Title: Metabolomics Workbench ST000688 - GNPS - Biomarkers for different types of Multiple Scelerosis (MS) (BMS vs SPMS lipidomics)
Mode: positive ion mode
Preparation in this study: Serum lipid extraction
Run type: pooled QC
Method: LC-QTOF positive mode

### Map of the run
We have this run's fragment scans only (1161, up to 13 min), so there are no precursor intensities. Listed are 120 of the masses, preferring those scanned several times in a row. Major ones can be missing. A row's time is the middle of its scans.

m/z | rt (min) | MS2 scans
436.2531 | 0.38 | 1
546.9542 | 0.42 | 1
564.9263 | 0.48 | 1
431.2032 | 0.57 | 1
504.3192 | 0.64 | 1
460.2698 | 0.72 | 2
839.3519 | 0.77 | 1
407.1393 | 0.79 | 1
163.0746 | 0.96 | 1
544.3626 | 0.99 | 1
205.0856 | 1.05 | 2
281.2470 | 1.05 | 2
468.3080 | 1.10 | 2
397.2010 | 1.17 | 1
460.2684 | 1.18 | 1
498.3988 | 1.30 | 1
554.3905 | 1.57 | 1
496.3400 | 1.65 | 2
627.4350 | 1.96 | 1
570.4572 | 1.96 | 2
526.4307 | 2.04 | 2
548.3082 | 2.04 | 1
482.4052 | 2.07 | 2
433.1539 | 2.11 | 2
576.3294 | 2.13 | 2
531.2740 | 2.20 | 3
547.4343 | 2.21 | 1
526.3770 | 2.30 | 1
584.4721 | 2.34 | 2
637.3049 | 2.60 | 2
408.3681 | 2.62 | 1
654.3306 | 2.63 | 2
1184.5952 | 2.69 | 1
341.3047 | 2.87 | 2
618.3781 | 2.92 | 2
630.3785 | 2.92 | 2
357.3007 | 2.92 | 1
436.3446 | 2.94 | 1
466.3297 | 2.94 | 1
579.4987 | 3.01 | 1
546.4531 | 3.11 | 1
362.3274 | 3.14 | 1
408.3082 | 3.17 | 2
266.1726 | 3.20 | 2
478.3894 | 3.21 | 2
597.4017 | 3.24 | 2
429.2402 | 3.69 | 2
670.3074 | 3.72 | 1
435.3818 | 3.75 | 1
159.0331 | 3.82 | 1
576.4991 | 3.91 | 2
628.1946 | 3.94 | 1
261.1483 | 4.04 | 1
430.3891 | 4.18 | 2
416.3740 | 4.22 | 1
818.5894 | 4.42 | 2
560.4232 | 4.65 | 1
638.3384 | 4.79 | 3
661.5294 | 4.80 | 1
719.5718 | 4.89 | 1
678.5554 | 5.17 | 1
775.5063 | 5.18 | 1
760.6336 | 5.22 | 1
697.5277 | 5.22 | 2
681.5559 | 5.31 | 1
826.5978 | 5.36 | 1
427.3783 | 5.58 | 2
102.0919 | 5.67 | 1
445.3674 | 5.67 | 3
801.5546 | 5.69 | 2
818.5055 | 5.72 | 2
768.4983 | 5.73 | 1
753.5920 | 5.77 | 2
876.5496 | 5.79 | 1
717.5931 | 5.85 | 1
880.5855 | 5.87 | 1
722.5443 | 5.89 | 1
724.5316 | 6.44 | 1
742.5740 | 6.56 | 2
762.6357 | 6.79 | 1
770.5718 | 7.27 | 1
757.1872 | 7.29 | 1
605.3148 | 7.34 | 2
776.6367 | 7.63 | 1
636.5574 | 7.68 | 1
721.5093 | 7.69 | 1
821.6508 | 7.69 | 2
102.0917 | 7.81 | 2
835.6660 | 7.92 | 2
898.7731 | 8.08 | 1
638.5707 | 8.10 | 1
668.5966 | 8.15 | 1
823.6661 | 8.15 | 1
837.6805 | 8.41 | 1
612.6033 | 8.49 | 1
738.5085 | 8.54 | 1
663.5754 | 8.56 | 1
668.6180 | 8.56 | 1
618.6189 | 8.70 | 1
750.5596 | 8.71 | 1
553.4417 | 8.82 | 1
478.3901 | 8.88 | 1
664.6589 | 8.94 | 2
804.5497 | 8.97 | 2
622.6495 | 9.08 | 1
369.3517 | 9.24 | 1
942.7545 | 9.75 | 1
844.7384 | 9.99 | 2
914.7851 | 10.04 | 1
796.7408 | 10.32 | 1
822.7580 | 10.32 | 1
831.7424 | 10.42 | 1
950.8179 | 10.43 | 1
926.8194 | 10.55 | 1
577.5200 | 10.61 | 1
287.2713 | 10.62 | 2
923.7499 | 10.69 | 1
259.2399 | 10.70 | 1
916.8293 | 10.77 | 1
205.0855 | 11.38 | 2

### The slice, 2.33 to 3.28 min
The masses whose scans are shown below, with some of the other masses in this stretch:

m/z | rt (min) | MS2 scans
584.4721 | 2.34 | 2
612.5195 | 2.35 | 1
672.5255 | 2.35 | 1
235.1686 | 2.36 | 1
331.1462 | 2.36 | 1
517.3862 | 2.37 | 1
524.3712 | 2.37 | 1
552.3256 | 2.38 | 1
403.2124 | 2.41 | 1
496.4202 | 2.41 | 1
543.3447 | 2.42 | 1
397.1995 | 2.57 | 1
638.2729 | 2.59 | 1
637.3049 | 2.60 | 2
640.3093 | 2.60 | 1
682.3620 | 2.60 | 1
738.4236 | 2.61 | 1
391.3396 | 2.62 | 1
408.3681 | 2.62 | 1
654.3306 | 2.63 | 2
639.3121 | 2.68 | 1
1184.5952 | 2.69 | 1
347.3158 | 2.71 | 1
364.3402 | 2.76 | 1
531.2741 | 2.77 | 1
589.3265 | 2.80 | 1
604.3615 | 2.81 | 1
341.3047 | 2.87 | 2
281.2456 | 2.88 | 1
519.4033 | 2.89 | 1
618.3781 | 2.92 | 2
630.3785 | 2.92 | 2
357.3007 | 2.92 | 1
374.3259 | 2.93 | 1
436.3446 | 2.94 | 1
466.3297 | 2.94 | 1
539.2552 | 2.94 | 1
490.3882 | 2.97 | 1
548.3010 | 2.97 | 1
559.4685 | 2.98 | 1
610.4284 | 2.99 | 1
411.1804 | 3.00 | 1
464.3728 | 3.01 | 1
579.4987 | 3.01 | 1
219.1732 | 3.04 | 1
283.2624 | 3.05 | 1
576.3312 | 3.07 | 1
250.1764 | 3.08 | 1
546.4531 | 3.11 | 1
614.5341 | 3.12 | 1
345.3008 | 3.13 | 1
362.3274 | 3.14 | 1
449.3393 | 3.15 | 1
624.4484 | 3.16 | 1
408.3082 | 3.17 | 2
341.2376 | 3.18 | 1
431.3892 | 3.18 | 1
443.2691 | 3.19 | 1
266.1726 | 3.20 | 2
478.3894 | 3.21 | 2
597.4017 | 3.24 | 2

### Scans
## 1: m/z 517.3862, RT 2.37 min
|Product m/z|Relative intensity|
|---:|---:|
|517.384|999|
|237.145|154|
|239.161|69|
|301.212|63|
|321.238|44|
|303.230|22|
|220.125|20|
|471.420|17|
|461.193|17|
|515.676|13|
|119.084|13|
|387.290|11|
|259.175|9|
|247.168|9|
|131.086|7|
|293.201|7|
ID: Ion formula probably C30H54NaO5+.
Peaks:
- m/z 131.086 C10H11+
- m/z 237.145 C12H22NaO3+
- m/z 239.161 C12H24NaO3+
- m/z 247.168 C16H23O2+
- m/z 301.212 C18H30NaO2+
- m/z 321.238 C18H34NaO3+
- m/z 517.384 C30H54NaO5+ precursor

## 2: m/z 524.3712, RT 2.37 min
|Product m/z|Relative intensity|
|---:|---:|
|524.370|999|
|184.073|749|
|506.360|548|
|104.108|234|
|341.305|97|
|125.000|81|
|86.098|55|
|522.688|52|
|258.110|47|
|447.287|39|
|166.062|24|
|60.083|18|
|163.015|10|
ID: lysophosphatidylcholine; LPC 18:0; C26H54NO7P; [M+H]+. The spectrum gives chain length, not branching or attachment site.
Peaks:
- m/z 104.108 C5H14NO+
- m/z 125.000 C2H6O4P+
- m/z 184.073 C5H15NO4P+
- m/z 258.110 C8H21NO6P+
- m/z 341.305 C21H41O3+
- m/z 447.287 C23H44O6P+
- m/z 506.360 C26H53NO6P+ (loss of H2O)
- m/z 524.370 C26H55NO7P+ precursor

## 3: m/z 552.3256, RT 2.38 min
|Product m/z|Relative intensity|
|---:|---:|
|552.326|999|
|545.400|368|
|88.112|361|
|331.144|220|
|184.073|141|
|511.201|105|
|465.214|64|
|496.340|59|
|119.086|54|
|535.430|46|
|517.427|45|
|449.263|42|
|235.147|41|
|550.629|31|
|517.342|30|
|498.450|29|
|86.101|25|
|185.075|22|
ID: Small ions: 119.086 C9H11+, 88.112 C5H14N+. No confident formula. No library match.

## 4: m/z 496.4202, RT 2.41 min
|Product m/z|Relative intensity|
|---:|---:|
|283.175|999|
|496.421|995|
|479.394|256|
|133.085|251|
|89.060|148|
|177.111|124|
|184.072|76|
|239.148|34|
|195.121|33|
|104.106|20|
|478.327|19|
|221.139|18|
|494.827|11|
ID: C26H58NO7+; most likely C26H54O7 as [M+NH4]+. No structure assigned. Likely class: Organooxygen compounds.
Peaks:
- m/z 283.175 C12H27O7+
- m/z 479.394 C26H55O7+ (loss of NH3)
- m/z 496.421 C26H58NO7+ precursor

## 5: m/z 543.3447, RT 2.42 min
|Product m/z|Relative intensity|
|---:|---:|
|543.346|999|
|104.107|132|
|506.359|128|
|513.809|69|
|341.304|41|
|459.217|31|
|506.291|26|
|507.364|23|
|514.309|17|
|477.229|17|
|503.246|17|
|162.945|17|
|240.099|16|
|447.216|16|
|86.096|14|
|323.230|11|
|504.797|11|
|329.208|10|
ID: Small ions: 104.107 C5H14NO+, 86.096 C5H12N+. Commonly read as 104.107 (choline), though other structures fit. No confident formula. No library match.

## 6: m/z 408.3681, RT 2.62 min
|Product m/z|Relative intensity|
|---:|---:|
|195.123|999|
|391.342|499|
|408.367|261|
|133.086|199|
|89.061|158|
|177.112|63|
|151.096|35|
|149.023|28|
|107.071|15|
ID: [M+NH4]+ of C22H46O5; a weak lead is 2-[2-[2-(2-tetradecoxyethoxy)ethoxy]ethoxy]ethanol, CCCCCCCCCCCCCCOCCOCCOCCOCCO or something close to it. Likely class: Organooxygen compounds.
Peaks:
- m/z 195.123 C8H19O5+
- m/z 391.342 C22H47O5+ (loss of NH3)
- m/z 408.367 C22H50NO5+ precursor

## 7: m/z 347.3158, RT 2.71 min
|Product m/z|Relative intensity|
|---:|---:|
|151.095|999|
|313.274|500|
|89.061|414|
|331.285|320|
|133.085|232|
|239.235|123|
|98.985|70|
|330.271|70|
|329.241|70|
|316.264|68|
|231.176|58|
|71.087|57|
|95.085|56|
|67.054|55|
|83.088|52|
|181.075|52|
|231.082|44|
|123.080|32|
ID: [M+H]+ of C20H42O4; a weak lead is 2-[2-(2-tetradecoxyethoxy)ethoxy]ethanol, CCCCCCCCCCCCCCOCCOCCOCCO or something close to it. Likely class: Organooxygen compounds.
Peaks:
- m/z 67.054 C5H7+
- m/z 95.085 C7H11+
- m/z 151.095 C6H15O4+
- m/z 313.274 C19H37O3+
- m/z 331.285 C19H39O4+ (loss of CH4)
Candidates for C20H42O4 [M+H]+, with the chance of each:
- 0.40 2-[2-(2-tetradecoxyethoxy)ethoxy]ethanol, CCCCCCCCCCCCCCOCCOCCOCCO
- 0.03 2-[2-(2-tetradecan-5-yloxyethoxy)ethoxy]ethanol, CCCCCCCCCC(CCCC)OCCOCCOCCO
- 0.57 something else

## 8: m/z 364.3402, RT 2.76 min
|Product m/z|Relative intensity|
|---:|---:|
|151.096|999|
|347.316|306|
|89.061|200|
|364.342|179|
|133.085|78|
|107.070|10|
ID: Elutes with scan 7, and the two masses fit one molecule, C20H42O4, as [M+H]+ there and [M+NH4]+ here. Likely 2-[2-(2-tetradecoxyethoxy)ethoxy]ethanol, CCCCCCCCCCCCCCOCCOCCOCCO or a close isomer (C20H42O4, [M+NH4]+). Likely class: Organooxygen compounds.
Peaks:
- m/z 151.096 C6H15O4+
- m/z 347.316 C20H43O4+ (loss of NH3)
- m/z 364.342 C20H46NO4+ precursor

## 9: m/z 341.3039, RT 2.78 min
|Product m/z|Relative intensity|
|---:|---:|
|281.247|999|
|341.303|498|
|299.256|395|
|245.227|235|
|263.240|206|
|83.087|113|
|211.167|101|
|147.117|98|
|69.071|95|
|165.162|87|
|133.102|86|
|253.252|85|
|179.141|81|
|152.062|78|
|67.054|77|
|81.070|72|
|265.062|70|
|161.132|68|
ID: C21H41O3+; most likely C21H40O3 as [M+H]+. No structure assigned.
Peaks:
- m/z 67.054 C5H7+
- m/z 69.071 C5H9+
- m/z 81.070 C6H9+
- m/z 133.102 C10H13+
- m/z 147.117 C11H15+
- m/z 161.132 C12H17+
- m/z 245.227 C18H29+
- m/z 253.252 C17H33O+ (loss of C4H8O2)
- m/z 281.247 C18H33O2+ (loss of C3H8O)
- m/z 299.256 C18H35O3+ (loss of C3H6)
- m/z 341.303 C21H41O3+ precursor

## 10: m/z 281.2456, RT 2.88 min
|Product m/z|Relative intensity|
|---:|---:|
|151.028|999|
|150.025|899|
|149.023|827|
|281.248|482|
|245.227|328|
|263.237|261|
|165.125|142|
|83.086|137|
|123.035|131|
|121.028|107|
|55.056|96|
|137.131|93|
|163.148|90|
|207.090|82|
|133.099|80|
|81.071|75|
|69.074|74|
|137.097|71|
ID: Ion formula probably C18H33O2+. This scan alone may not settle the call. Some main peaks are unassigned, so the spectrum may be mixed.

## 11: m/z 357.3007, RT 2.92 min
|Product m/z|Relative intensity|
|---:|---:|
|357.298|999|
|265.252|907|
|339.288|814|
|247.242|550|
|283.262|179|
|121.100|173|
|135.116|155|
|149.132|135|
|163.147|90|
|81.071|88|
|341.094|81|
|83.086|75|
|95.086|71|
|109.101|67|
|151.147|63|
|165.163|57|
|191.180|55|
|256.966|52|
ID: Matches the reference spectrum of MG 18:1: C21H40O4, ion [M+H]+. Belongs to monoacylglycerol.
Peaks:
- m/z 83.086 C6H11+
- m/z 95.086 C7H11+
- m/z 109.101 C8H13+
- m/z 121.100 C9H13+
- m/z 135.116 C10H15+
- m/z 149.132 C11H17+
- m/z 151.147 C11H19+
- m/z 165.163 C12H21+
- m/z 191.180 C14H23+
- m/z 247.242 C18H31+
- m/z 265.252 C18H33O+ (loss of C3H8O3)
- m/z 283.262 C18H35O2+ (loss of C3H6O2)
- m/z 339.288 C21H39O3+ (loss of H2O)
- m/z 357.298 C21H41O4+ precursor

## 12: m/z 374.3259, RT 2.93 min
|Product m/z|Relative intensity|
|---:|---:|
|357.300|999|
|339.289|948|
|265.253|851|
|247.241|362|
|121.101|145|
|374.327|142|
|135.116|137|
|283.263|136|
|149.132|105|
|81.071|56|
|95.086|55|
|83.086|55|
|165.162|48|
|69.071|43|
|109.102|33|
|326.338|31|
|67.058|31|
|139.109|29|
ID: Elutes with scan 11, and the two masses fit one molecule, C21H40O4, as [M+H]+ there and [M+NH4]+ here. Lipid MG 18:1 (C21H40O4, [M+NH4]+); chains and positions are not fixed.
Peaks:
- m/z 83.086 C6H11+
- m/z 95.086 C7H11+
- m/z 121.101 C9H13+
- m/z 135.116 C10H15+
- m/z 149.132 C11H17+
- m/z 247.241 C18H31+
- m/z 265.253 C18H33O+
- m/z 283.263 C18H35O2+ (loss of C3H9NO2)
- m/z 339.289 C21H39O3+ (loss of H2O + NH3)
- m/z 357.300 C21H41O4+ (loss of NH3)
- m/z 374.327 C21H44NO4+ precursor

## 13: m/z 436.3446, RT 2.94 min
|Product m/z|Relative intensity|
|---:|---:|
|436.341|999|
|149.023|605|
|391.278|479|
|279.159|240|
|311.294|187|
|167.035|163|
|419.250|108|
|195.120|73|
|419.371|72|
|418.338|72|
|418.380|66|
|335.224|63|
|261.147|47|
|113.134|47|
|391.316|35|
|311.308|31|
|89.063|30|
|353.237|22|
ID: C26H46NO4+; most likely C26H42O4 as [M+NH4]+. No structure assigned. Likely class: Benzene and substituted derivatives. This scan alone may not settle the call.
Peaks:
- m/z 149.023 C8H5O3+
- m/z 167.035 C8H7O4+
- m/z 279.159 C16H23O4+
- m/z 311.294 C20H39O2+
- m/z 436.341 C26H46NO4+ precursor

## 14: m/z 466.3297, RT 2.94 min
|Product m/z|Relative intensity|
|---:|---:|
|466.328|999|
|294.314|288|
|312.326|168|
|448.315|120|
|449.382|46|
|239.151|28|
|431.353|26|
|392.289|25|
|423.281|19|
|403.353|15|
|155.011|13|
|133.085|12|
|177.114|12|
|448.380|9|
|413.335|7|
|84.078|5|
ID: C23H49NO6P+; most likely C23H48NO6P as [M+H]+. No structure assigned. Likely class: Glycerophospholipids.
Peaks:
- m/z 155.011 C3H8O5P+
- m/z 294.314 C20H40N+
- m/z 312.326 C20H42NO+
- m/z 448.315 C23H47NO5P+ (loss of H2O)
- m/z 466.328 C23H49NO6P+ precursor

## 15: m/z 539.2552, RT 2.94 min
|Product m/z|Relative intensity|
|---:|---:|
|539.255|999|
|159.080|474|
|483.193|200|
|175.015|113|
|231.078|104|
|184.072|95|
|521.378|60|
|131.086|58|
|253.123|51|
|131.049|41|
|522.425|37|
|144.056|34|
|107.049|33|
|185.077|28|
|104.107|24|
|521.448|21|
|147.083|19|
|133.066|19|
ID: Losses from the precursor: C4H8 to 483.193. Small ions: 131.086 C10H11+, 107.049 C7H7O+. No confident formula. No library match.

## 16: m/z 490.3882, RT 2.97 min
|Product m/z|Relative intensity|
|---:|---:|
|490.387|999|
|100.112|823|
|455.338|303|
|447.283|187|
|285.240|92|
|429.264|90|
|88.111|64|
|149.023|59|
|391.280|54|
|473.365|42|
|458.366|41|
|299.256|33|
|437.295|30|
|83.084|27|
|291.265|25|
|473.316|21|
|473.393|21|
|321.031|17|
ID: C30H52NO4+; most likely C30H51NO4 as [M+H]+. No structure assigned.
Peaks:
- m/z 88.111 C5H14N+
- m/z 100.112 C6H14N+
- m/z 149.023 C8H5O3+
- m/z 285.240 C17H33O3+
- m/z 299.256 C18H35O3+
- m/z 473.365 C30H49O4+ (loss of NH3)
- m/z 490.387 C30H52NO4+ precursor

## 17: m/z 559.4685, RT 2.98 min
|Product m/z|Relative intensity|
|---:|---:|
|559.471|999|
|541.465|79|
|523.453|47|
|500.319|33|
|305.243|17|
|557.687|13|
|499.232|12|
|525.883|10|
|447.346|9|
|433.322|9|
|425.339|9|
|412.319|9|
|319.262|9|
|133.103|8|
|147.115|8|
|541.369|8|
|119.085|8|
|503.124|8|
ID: Ion formula probably C36H63O4+. This scan alone may not settle the call.

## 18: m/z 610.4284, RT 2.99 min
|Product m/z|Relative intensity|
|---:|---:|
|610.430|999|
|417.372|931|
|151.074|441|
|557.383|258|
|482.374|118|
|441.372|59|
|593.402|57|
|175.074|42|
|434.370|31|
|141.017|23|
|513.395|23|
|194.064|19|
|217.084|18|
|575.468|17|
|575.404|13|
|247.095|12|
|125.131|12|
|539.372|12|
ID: C34H60NO8+; most likely C34H56O8 as [M+NH4]+. No structure assigned. Likely class: Prenol lipids.
Peaks:
- m/z 151.074 C9H11O2+
- m/z 175.074 C11H11O2+
- m/z 417.372 C28H49O2+
- m/z 441.372 C30H49O2+
- m/z 482.374 C32H50O3+•
- m/z 557.383 C34H53O6+ (loss of 2 H2O + NH3)
- m/z 593.402 C34H57O8+ (loss of NH3)
- m/z 610.430 C34H60NO8+ precursor
Candidates for C34H56O8 [M+NH4]+, with the chance of each:
- 0.19 Cc1c(OC2OC(C(=O)O)C(O)C(O)C2O)cc2c(c1C)OC(C)(CCCC(C)CCCC(C)CCCC(C)C)CC2 (in silico)
- 0.81 something else

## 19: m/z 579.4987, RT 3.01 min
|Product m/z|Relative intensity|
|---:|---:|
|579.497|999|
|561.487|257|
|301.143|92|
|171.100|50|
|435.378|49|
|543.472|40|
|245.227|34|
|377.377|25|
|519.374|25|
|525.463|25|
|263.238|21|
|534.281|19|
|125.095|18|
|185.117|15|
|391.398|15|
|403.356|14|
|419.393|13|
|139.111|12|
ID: Formula C36H66O5 ([M+H]+), rings plus double bonds: 4. No structure assigned.
Peaks:
- m/z 125.095 C8H13O+
- m/z 139.111 C9H15O+
- m/z 171.100 C9H15O3+
- m/z 185.117 C10H17O3+
- m/z 245.227 C18H29+
- m/z 263.238 C18H31O+
- m/z 377.377 C26H49O+
- m/z 403.356 C27H47O2+
- m/z 525.463 C36H61O2+ (loss of 3 H2O)
- m/z 561.487 C36H65O4+ (loss of H2O)
- m/z 579.497 C36H67O5+ precursor

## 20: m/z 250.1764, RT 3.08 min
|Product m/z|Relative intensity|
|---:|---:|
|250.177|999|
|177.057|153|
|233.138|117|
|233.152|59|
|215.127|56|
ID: Ion formula probably C13H25NNaO2+. This ion alone may not settle the call.

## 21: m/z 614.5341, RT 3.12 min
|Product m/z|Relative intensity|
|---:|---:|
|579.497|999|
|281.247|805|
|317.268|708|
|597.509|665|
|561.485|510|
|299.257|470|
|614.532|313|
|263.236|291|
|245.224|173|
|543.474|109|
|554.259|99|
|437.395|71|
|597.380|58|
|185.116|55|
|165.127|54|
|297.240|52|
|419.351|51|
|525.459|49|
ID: C36H72NO6+; most likely C36H68O6 as [M+NH4]+. No structure assigned.
Peaks:
- m/z 165.127 C11H17O+
- m/z 263.236 C18H31O+
- m/z 281.247 C18H33O2+
- m/z 297.240 C18H33O3+
- m/z 299.257 C18H35O3+
- m/z 317.268 C18H37O4+
- m/z 543.474 C36H63O3+
- m/z 561.485 C36H65O4+ (loss of 2 H2O + NH3)
- m/z 579.497 C36H67O5+ (loss of H2O + NH3)
- m/z 597.509 C36H69O6+ (loss of NH3)
- m/z 614.532 C36H72NO6+ precursor

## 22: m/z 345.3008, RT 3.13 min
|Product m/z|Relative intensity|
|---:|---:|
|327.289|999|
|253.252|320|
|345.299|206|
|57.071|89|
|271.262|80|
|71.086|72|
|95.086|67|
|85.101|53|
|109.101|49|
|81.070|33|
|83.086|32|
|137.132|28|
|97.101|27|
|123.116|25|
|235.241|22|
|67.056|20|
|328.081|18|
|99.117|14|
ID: Ion formula C20H41O4+; adduct and structure open. Likely class: Glycerolipids.
Peaks:
- m/z 71.086 C5H11+
- m/z 85.101 C6H13+
- m/z 95.086 C7H11+
- m/z 109.101 C8H13+
- m/z 253.252 C17H33O+ (loss of C3H8O3)
- m/z 271.262 C17H35O2+ (loss of C3H6O2)
- m/z 327.289 C20H39O3+ (loss of H2O)
- m/z 345.299 C20H41O4+ precursor

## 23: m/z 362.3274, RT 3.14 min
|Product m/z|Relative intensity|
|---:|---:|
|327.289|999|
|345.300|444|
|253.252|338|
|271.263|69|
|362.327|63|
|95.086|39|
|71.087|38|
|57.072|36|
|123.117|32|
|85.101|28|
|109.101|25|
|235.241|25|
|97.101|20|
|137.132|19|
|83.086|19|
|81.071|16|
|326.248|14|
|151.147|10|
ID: Likely the lipid MG 17:0 (C20H40O4, [M+NH4]+).
Peaks:
- m/z 253.252 C17H33O+
- m/z 271.263 C17H35O2+ (loss of C3H9NO2)
- m/z 327.289 C20H39O3+ (loss of H2O + NH3)
- m/z 345.300 C20H41O4+ (loss of NH3)
- m/z 362.327 C20H44NO4+ precursor

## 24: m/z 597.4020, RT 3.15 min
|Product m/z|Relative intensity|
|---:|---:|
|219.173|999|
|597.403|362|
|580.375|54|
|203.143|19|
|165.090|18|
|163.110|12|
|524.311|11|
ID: Formula candidates: C34H53N4O5+ 0.37. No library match.

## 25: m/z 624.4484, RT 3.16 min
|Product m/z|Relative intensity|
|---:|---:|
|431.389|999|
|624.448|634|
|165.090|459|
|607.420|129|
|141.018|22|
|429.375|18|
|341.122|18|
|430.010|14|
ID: C35H62NO8+; most likely C35H58O8 as [M+NH4]+. No structure assigned. Likely class: Prenol lipids.
Peaks:
- m/z 165.090 C10H13O2+
- m/z 431.389 C29H51O2+
- m/z 607.420 C35H59O8+ (loss of NH3)
- m/z 624.448 C35H62NO8+ precursor
Candidates for C35H58O8 [M+NH4]+, with the chance of each:
- 0.23 Cc1c(C)c2c(c(C)c1OC1OC(C(=O)O)C(O)C(O)C1O)CCC(C)(CCCC(C)CCCC(C)CCCC(C)C)O2 (in silico)
- 0.77 something else

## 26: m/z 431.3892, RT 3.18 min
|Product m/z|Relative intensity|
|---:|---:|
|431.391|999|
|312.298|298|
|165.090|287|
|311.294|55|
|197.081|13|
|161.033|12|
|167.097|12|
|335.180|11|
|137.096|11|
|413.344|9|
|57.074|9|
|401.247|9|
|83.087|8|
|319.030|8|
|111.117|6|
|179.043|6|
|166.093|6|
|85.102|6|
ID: Ion formula C29H51O2+; adduct and structure open. This scan alone may not settle the call.

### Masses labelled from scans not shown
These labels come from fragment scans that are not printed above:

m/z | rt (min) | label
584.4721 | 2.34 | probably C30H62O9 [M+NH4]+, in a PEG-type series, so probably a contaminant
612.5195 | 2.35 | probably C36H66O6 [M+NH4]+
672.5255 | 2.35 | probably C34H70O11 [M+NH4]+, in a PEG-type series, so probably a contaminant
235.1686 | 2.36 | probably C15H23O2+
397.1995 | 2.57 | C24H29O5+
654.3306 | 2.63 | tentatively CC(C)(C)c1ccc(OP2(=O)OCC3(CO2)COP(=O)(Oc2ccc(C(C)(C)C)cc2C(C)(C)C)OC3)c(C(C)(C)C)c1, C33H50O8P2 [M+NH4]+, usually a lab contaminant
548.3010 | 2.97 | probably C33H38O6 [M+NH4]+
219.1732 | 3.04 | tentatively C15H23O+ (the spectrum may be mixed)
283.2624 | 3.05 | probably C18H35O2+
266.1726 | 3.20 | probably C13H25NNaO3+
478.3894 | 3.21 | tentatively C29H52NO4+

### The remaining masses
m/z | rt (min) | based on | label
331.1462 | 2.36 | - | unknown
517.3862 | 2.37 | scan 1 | tentatively C30H54NaO5+
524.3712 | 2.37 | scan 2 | LPC 18:0, C26H54NO7P [M+H]+
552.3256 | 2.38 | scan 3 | unknown
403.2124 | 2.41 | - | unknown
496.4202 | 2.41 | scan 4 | probably C26H54O7 [M+NH4]+, in a PEG-type series, so probably a contaminant
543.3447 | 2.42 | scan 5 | unknown
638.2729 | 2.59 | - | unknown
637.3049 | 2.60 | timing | probably [M+H]+ of the molecule that gives 654.3306 (C33H50O8P2), usually a lab contaminant
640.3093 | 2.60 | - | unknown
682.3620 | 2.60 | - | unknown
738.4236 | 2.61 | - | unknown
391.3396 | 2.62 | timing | probably [M+H]+ of the molecule that gives 408.3681 (C22H46O5), usually a lab contaminant
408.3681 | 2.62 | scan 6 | tentatively 2-[2-[2-(2-tetradecoxyethoxy)ethoxy]ethoxy]ethanol or an isomer, C22H46O5 [M+NH4]+, usually a lab contaminant
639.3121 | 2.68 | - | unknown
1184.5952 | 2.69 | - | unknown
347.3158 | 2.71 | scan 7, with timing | probably [M+H]+ of the molecule that gives 364.3402 (likely 2-[2-(2-tetradecoxyethoxy)ethoxy]ethanol or an isomer), usually a lab contaminant
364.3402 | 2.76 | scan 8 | likely 2-[2-(2-tetradecoxyethoxy)ethoxy]ethanol or an isomer, C20H42O4 [M+NH4]+, usually a lab contaminant
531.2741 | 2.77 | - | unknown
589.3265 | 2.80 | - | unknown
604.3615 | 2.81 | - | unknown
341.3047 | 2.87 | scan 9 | probably C21H40O3 [M+H]+
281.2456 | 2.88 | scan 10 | tentatively C18H33O2+ (the spectrum may be mixed)
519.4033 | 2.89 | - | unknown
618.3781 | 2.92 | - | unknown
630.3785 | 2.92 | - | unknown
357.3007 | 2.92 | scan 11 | putatively MG 18:1, C21H40O4 [M+H]+
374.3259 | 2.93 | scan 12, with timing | probably [M+NH4]+ of the molecule that gives 357.3007 (putatively MG 18:1)
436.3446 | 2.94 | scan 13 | probably C26H42O4 [M+NH4]+
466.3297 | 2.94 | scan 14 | probably C23H48NO6P [M+H]+
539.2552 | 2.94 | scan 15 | unknown
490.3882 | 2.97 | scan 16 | probably C30H51NO4 [M+H]+
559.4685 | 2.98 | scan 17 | tentatively C36H63O4+
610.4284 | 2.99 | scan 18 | probably C34H56O8 [M+NH4]+
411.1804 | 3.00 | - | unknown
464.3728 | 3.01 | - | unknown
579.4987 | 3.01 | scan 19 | probably C36H66O5 [M+H]+
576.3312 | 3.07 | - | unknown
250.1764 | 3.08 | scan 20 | tentatively C13H25NNaO2+
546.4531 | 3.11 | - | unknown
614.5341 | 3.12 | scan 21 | probably C36H68O6 [M+NH4]+
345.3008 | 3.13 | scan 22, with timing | probably [M+H]+ of the molecule that gives 362.3274 (likely MG 17:0)
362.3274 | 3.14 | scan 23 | likely MG 17:0, C20H40O4 [M+NH4]+
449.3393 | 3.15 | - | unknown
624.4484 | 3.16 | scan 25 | probably C35H58O8 [M+NH4]+
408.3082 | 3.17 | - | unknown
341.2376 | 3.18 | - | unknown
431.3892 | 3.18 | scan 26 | probably C29H51O2+
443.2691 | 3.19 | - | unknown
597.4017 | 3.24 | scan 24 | unknown

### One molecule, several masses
- At 2.62 min, 2 masses probably come from one molecule, tentatively 2-[2-[2-(2-tetradecoxyethoxy)ethoxy]ethoxy]ethanol or an isomer (C22H46O5), usually a lab contaminant: 408.3681 [M+NH4]+ and 391.3396 [M+H]+.
- At 2.63 min, 2 masses probably come from one molecule, tentatively CC(C)(C)c1ccc(OP2(=O)OCC3(CO2)COP(=O)(Oc2ccc(C(C)(C)C)cc2C(C)(C)C)OC3)c(C(C)(C)C)c1 (C33H50O8P2), usually a lab contaminant: 654.3306 [M+NH4]+ and 637.3049 [M+H]+.
- At 2.76 min, 2 masses probably come from one molecule, likely 2-[2-(2-tetradecoxyethoxy)ethoxy]ethanol or an isomer (C20H42O4), usually a lab contaminant: 364.3402 [M+NH4]+ and 347.3158 [M+H]+.
- At 2.92 min, 2 masses probably come from one molecule, putatively MG 18:1 (C21H40O4): 357.3007 [M+H]+ and 374.3259 [M+NH4]+.
- At 3.14 min, 2 masses probably come from one molecule, likely MG 17:0 (C20H40O4): 362.3274 [M+NH4]+ and 345.3008 [M+H]+.